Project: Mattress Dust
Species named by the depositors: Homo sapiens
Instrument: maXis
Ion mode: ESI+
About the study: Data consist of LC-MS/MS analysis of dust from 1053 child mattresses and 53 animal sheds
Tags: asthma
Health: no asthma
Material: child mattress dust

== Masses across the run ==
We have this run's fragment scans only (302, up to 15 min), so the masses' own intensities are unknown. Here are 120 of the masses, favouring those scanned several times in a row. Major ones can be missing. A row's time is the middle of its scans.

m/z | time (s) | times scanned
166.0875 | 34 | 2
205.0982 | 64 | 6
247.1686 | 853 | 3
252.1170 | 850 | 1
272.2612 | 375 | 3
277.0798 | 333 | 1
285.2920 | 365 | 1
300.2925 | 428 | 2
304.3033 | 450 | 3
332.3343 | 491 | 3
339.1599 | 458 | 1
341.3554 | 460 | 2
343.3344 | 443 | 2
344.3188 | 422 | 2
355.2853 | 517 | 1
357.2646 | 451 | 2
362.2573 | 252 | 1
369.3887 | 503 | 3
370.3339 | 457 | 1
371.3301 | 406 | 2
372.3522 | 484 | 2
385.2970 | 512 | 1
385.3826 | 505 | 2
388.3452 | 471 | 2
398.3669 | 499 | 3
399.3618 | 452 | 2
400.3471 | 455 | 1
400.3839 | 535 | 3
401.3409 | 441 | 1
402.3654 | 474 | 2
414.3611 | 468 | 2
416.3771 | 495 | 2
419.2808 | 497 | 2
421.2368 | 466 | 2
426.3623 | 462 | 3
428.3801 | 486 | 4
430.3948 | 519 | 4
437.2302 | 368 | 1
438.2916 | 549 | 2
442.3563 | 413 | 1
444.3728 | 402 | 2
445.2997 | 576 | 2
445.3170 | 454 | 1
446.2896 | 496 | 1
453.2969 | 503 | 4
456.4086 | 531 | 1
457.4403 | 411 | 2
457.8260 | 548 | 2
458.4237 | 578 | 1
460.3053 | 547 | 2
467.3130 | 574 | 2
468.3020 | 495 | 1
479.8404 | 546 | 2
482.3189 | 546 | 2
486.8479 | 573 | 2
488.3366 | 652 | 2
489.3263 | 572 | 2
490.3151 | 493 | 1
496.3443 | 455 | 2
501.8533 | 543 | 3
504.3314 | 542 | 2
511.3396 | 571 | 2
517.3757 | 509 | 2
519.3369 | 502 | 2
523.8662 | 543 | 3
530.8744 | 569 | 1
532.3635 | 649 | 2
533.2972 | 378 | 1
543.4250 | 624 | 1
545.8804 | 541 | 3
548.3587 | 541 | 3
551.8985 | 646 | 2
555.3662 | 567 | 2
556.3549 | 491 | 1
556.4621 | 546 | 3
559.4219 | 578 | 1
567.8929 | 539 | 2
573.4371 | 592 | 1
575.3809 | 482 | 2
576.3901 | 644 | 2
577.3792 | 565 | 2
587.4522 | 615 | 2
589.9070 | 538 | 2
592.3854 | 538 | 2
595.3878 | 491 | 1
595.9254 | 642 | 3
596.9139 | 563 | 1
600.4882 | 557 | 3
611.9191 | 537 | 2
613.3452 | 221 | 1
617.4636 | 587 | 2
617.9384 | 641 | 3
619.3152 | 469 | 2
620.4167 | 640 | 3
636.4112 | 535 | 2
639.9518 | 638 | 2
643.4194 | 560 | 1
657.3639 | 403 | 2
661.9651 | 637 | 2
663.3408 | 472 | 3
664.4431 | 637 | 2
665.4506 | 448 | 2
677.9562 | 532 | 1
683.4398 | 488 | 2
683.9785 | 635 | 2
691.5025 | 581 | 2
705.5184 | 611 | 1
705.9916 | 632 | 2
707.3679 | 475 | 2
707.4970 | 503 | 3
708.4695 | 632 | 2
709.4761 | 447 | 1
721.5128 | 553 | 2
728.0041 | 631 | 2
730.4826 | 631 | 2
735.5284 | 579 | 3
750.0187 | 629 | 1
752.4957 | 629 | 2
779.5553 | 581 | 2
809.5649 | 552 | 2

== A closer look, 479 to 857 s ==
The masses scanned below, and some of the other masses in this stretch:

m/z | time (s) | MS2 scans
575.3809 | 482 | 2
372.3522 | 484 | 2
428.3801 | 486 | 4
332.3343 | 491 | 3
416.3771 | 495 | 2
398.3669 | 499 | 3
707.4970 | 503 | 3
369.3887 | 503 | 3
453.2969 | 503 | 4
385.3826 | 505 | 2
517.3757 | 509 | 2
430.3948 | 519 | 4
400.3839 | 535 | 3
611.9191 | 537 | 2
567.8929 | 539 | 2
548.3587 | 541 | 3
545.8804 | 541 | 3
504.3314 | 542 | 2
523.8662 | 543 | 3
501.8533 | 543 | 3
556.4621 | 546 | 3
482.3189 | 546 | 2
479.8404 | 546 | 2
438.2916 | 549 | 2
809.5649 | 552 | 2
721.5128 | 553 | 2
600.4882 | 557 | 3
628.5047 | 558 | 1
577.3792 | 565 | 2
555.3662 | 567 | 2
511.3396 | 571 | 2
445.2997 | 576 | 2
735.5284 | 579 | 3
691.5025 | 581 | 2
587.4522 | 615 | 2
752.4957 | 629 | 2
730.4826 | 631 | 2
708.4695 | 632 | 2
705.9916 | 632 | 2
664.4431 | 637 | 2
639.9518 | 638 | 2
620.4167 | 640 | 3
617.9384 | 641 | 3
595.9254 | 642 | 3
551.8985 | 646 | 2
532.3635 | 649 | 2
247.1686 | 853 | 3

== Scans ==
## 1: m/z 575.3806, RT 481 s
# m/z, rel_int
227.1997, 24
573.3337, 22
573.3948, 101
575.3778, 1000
Composition C28H56NaO10+; not identified further. Another ion of the same compound would help confirm this.

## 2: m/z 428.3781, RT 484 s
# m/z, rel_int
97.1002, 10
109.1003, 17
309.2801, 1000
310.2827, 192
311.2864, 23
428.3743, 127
[M]+ of C25H50NO4; a weak lead is CCCCCCCCC=CCCCCCCCC(=O)OCC[N+](C)(CCO)CCO or something close to it. Confidence 0.59.
Fragment ions: 428.3743: C25H50NO4+ (precursor); 309.2801: C20H37O2+

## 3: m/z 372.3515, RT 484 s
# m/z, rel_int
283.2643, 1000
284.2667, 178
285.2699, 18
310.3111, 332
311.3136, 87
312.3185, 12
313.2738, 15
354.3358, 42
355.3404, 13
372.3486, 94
Ion C22H46NO3+, likely [M+H]+ of C22H45NO3; structure open. Confidence 0.82.
Candidates for C22H46NO3 [M]+, with the chance of each: 2-hexadecanoyloxyethyl-(2-hydroxyethyl)-dimethylazanium, CCCCCCCCCCCCCCCC(=O)OCC[N+](C)(C)CCO, p=11%; other, p=89%
Fragment ions: 372.3486: C22H46NO3+ (precursor); 354.3358: C22H44NO2+ loss of H2O; 310.3111: C20H40NO+ loss of C2H6O2; 283.2643: C18H35O2+ loss of C4H11NO

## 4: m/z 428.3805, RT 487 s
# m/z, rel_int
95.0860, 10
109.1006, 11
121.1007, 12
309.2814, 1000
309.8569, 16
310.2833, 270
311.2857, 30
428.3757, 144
Formula candidates: C24H50N3O3+ 0.12.

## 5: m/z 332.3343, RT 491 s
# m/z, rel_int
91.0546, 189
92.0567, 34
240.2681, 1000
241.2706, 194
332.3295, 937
[M]+ of C23H42N; a weak lead is dodecyl-[(4-ethylphenyl)methyl]-dimethylazanium, CCCCCCCCCCCC[N+](C)(C)Cc1ccc(CC)cc1 or something close to it. This scan alone may not settle the call. Confidence 0.53.
Fragment ions: 332.3295: C23H42N+ (precursor); 240.2681: C16H34N+ loss of C7H8; 91.0546: C7H7+

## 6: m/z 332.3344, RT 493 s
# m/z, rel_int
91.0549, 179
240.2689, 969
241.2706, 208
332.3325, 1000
[M]+ of C23H42N; a weak lead is dodecyl-[(4-ethylphenyl)methyl]-dimethylazanium, CCCCCCCCCCCC[N+](C)(C)Cc1ccc(CC)cc1 or something close to it. This scan alone may not settle the call. Confidence 0.54.
Fragment ions: 332.3325: C23H42N+ (precursor); 240.2689: C16H34N+ loss of C7H8; 91.0549: C7H7+

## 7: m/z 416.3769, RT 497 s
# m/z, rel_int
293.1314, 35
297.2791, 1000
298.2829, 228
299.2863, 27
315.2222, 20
Tentative composition C24H50NO4+. Confidence 0.75.
Candidates for C24H50NO4 [M]+, with the chance of each: CCCCCCCCCCCCCCCCC(=O)OCC[N+](C)(CCO)CCO (in silico), p=11%; other, p=89%
Fragment ions: 297.2791: C19H37O2+

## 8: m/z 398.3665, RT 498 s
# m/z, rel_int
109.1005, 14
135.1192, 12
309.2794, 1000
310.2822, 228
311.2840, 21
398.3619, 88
[M]+ of C24H48NO3; a weak lead is CCCCCCCCC=CCCCCCCCC(=O)OCC[N+](C)(C)CCO or something close to it. Confidence 0.58. Likely class: Fatty Acyls.
Fragment ions: 398.3619: C24H48NO3+ (precursor); 309.2794: C20H37O2+ loss of C4H11NO

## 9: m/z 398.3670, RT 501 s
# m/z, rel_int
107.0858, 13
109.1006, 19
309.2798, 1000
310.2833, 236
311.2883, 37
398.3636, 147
[M]+ of C24H48NO3; a weak lead is CCCCCCCCC=CCCCCCCCC(=O)OCC[N+](C)(C)CCO or something close to it. Confidence 0.58. Likely class: Fatty Acyls.
Fragment ions: 398.3636: C24H48NO3+ (precursor); 309.2798: C20H37O2+ loss of C4H11NO

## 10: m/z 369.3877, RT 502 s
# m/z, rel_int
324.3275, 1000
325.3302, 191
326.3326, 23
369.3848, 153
[M+H]+ of C23H48N2O; probably Stearamidopropyl dimethylamine, CCCCCCCCCCCCCCCCCC(=O)NCCCN(C)C or a near isomer. Confidence 0.80. Likely class: Fatty Acyls.
Fragment ions: 369.3848: C23H49N2O+ (precursor); 324.3275: C21H42NO+ loss of C2H7N

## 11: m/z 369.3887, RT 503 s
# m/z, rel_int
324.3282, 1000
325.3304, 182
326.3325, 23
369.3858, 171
[M+H]+ of C23H48N2O; probably Stearamidopropyl dimethylamine, CCCCCCCCCCCCCCCCCC(=O)NCCCN(C)C or a near isomer. Confidence 0.80. Likely class: Fatty Acyls.
Fragment ions: 369.3858: C23H49N2O+ (precursor); 324.3282: C21H42NO+ loss of C2H7N

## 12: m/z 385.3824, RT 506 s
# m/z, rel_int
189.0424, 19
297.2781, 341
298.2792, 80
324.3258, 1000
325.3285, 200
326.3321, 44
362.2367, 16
Ion C23H49N2O2+, likely [M+H]+ of C23H48N2O2; structure open. Confidence 0.71.
Candidates for C23H48N2O2 [M+H]+, with the chance of each: N,N-dimethyl-3-(octadecanoylamino)propan-1-amine oxide, CCCCCCCCCCCCCCCCCC(=O)NCCC[N+](C)(C)[O-], p=49%; other, p=51%
Fragment ions: 324.3258: C21H42NO+ loss of C2H7NO; 297.2781: C19H37O2+ loss of C4H12N2

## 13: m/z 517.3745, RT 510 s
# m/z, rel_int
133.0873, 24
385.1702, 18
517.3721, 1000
[M+Na]+ of C26H54O8; a weak lead is Dodecylheptaglycol, CCCCCCCCCCCCOCCOCCOCCOCCOCCOCCOCCO or something close to it. Confidence 0.54. Likely class: Organooxygen compounds. Another ion of the same compound would help confirm this.
Fragment ions: 517.3721: C26H54NaO8+ (precursor); 133.0873: C6H13O3+

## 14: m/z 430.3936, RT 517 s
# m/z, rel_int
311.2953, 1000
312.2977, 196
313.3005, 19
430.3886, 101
[M]+ of C25H52NO4; a weak lead is bis(2-hydroxyethyl)-methyl-(2-octadecanoyloxyethyl)azanium, CCCCCCCCCCCCCCCCCC(=O)OCC[N+](C)(CCO)CCO or something close to it. Confidence 0.62.
Fragment ions: 430.3886: C25H52NO4+ (precursor); 311.2953: C20H39O2+

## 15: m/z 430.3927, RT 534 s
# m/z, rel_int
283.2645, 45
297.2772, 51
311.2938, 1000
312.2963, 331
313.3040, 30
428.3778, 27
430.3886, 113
[M]+ of C25H52NO4; a weak lead is bis(2-hydroxyethyl)-methyl-(2-octadecanoyloxyethyl)azanium, CCCCCCCCCCCCCCCCCC(=O)OCC[N+](C)(CCO)CCO or something close to it. Confidence 0.62.
Fragment ions: 430.3886: C25H52NO4+ (precursor); 311.2938: C20H39O2+; 297.2772: C19H37O2+; 283.2645: C18H35O2+

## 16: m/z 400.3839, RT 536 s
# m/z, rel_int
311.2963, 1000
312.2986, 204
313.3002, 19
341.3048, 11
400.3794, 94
[M]+ of C24H50NO3; a weak lead is 2-hydroxyethyl-dimethyl-(2-octadecanoyloxyethyl)azanium, CCCCCCCCCCCCCCCCCC(=O)OCC[N+](C)(C)CCO or something close to it. Confidence 0.59.
Fragment ions: 400.3794: C24H50NO3+ (precursor); 311.2963: C20H39O2+ loss of C4H11NO

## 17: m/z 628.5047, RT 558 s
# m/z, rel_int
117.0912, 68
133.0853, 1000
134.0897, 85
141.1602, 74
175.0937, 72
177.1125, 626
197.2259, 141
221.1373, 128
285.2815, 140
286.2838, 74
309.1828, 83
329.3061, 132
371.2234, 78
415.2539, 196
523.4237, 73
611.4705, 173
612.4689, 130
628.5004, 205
Ion C32H70NO10+, likely [M+NH4]+ of C32H66O10; structure open. Confidence 0.99. Likely class: Organooxygen compounds.
Candidates for C32H66O10 [M+NH4]+, with the chance of each: CCCCCCCCCCCCCCOCCOCCOCCOCCOCCOCCOCCOCCOCCO, p=49%; other, p=51%
Fragment ions: 628.5004: C32H70NO10+ (precursor); 612.4689: C31H66NO10+ loss of CH4; 611.4705: C32H67O10+ loss of NH3; 523.4237: C28H59O8+; 415.2539: C18H39O10+; 371.2234: C16H35O9+; 329.3061: C20H41O3+; 285.2815: C18H37O2+; 221.1373: C10H21O5+; 197.2259: C14H29+; 177.1125: C8H17O4+; 133.0853: C6H13O3+; 117.0912: C6H13O2+

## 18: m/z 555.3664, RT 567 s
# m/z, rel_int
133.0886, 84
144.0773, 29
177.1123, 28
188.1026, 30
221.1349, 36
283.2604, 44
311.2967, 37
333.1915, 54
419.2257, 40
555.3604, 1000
Ion C32H52NaO6+, likely [M+Na]+ of C32H52O6; structure open. This scan alone may not settle the call. Confidence 0.86.
Fragment ions: 555.3604: C32H52NaO6+ (precursor); 311.2967: C20H39O2+; 283.2604: C18H35O2+; 221.1349: C17H17+

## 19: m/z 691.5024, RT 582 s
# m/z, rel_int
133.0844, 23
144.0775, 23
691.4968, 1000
Ion C35H72NaO11+, likely [M+Na]+ of C35H72O11; structure open. This scan alone may not settle the call. Confidence 0.75.
Candidates for C35H72O11 [M+Na]+, with the chance of each: CCCCCCCCCCCCCCCOCCOCCOCCOCCOCCOCCOCCOCCOCCOCCO, p=32%; CCCCCCCCCCCCCOCCOCCOCCOCCOCCOCCOCCOCCOCCOCCOCC, p=6%; CCCCCCCCCCCCOCC(C)OCC(C)OCC(C)OCCOCCOCCOCCOCCOCCOCCO, p=3%; other, p=59%
Fragment ions: 691.4968: C35H72NaO11+ (precursor); 133.0844: C6H13O3+

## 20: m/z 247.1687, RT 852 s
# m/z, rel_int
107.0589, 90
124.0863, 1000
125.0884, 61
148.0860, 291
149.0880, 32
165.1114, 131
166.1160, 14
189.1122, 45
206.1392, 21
Tentative composition C12H19N6+. Confidence 0.74.
Fragment ions: 189.1122: C10H13N4+ loss of C2H6N2; 148.0860: C8H10N3+ loss of C4H9N3; 124.0863: C6H10N3+; 107.0589: C6H7N2+

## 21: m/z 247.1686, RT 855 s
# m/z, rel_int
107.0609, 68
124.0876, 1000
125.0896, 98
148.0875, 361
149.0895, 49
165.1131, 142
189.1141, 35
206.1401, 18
Tentative composition C12H19N6+. Confidence 0.74.
Fragment ions: 165.1131: C8H13N4+ loss of C4H6N2; 148.0875: C8H10N3+ loss of C4H9N3; 124.0876: C6H10N3+; 107.0609: C6H7N2+

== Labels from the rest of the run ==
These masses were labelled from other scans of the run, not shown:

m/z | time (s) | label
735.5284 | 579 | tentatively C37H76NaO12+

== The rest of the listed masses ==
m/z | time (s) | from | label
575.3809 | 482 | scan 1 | probably C28H56NaO10+
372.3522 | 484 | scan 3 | probably C22H45NO3 [M+H]+
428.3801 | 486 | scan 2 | tentatively CCCCCCCCC=CCCCCCCCC(=O)OCC[N+](C)(CCO)CCO or an isomer, C25H50NO4 [M]+, usually a lab contaminant
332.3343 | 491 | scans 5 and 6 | tentatively dodecyl-[(4-ethylphenyl)methyl]-dimethylazanium or an isomer, C23H42N [M]+, usually a lab contaminant
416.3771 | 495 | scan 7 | tentatively C24H50NO4+
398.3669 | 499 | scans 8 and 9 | tentatively CCCCCCCCC=CCCCCCCCC(=O)OCC[N+](C)(C)CCO or an isomer, C24H48NO3 [M]+, usually a lab contaminant
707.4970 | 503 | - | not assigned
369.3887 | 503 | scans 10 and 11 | likely Stearamidopropyl dimethylamine or an isomer, C23H48N2O [M+H]+, usually a lab contaminant
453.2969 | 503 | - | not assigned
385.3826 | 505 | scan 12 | probably C23H48N2O2 [M+H]+
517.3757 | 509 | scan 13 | tentatively Dodecylheptaglycol or an isomer, C26H54O8 [M+Na]+, usually a lab contaminant
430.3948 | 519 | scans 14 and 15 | tentatively bis(2-hydroxyethyl)-methyl-(2-octadecanoyloxyethyl)azanium or an isomer, C25H52NO4 [M]+, usually a lab contaminant
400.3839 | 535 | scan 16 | tentatively 2-hydroxyethyl-dimethyl-(2-octadecanoyloxyethyl)azanium or an isomer, C24H50NO3 [M]+, usually a lab contaminant
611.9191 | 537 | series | probably a PEG-type polymer or detergent, in a series with steps of C2H4O
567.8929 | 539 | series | probably a PEG-type polymer or detergent, in a series with steps of C2H4O
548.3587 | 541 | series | probably a PEG-type polymer or detergent, in a series with steps of C2H4O
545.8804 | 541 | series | probably a PEG-type polymer or detergent, in a series with steps of C2H4O
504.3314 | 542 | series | probably a PEG-type polymer or detergent, in a series with steps of C2H4O
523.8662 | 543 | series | probably a PEG-type polymer or detergent, in a series with steps of C2H4O
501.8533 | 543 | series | probably a PEG-type polymer or detergent, in a series with steps of C2H4O
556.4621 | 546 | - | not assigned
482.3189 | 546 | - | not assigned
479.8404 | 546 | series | probably a PEG-type polymer or detergent, in a series with steps of C2H4O
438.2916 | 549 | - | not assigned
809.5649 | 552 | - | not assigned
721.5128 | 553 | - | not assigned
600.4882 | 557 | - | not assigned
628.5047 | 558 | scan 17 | probably C32H66O10 [M+NH4]+
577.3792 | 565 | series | probably a PEG-type polymer or detergent, in a series with steps of C2H4O
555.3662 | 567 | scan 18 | probably C32H52O6 [M+Na]+, in a PEG-type series, so probably a contaminant
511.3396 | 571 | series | probably a PEG-type polymer or detergent, in a series with steps of C2H4O
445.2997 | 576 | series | probably a PEG-type polymer or detergent, in a series with steps of C2H4O
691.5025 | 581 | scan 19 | probably C35H72O11 [M+Na]+
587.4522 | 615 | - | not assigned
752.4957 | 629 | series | probably a PEG-type polymer or detergent, in a series with steps of C2H4O
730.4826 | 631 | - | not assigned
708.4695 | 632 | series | probably a PEG-type polymer or detergent, in a series with steps of C2H4O
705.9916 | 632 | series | probably a PEG-type polymer or detergent, in a series with steps of C2H4O
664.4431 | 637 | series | probably a PEG-type polymer or detergent, in a series with steps of C2H4O
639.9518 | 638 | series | probably a PEG-type polymer or detergent, in a series with steps of C2H4O
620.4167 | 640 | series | probably a PEG-type polymer or detergent, in a series with steps of C2H4O
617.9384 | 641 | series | probably a PEG-type polymer or detergent, in a series with steps of C2H4O
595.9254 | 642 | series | probably a PEG-type polymer or detergent, in a series with steps of C2H4O
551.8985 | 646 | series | probably a PEG-type polymer or detergent, in a series with steps of C2H4O
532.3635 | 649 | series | probably a PEG-type polymer or detergent, in a series with steps of C2H4O
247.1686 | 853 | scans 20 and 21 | tentatively C12H19N6+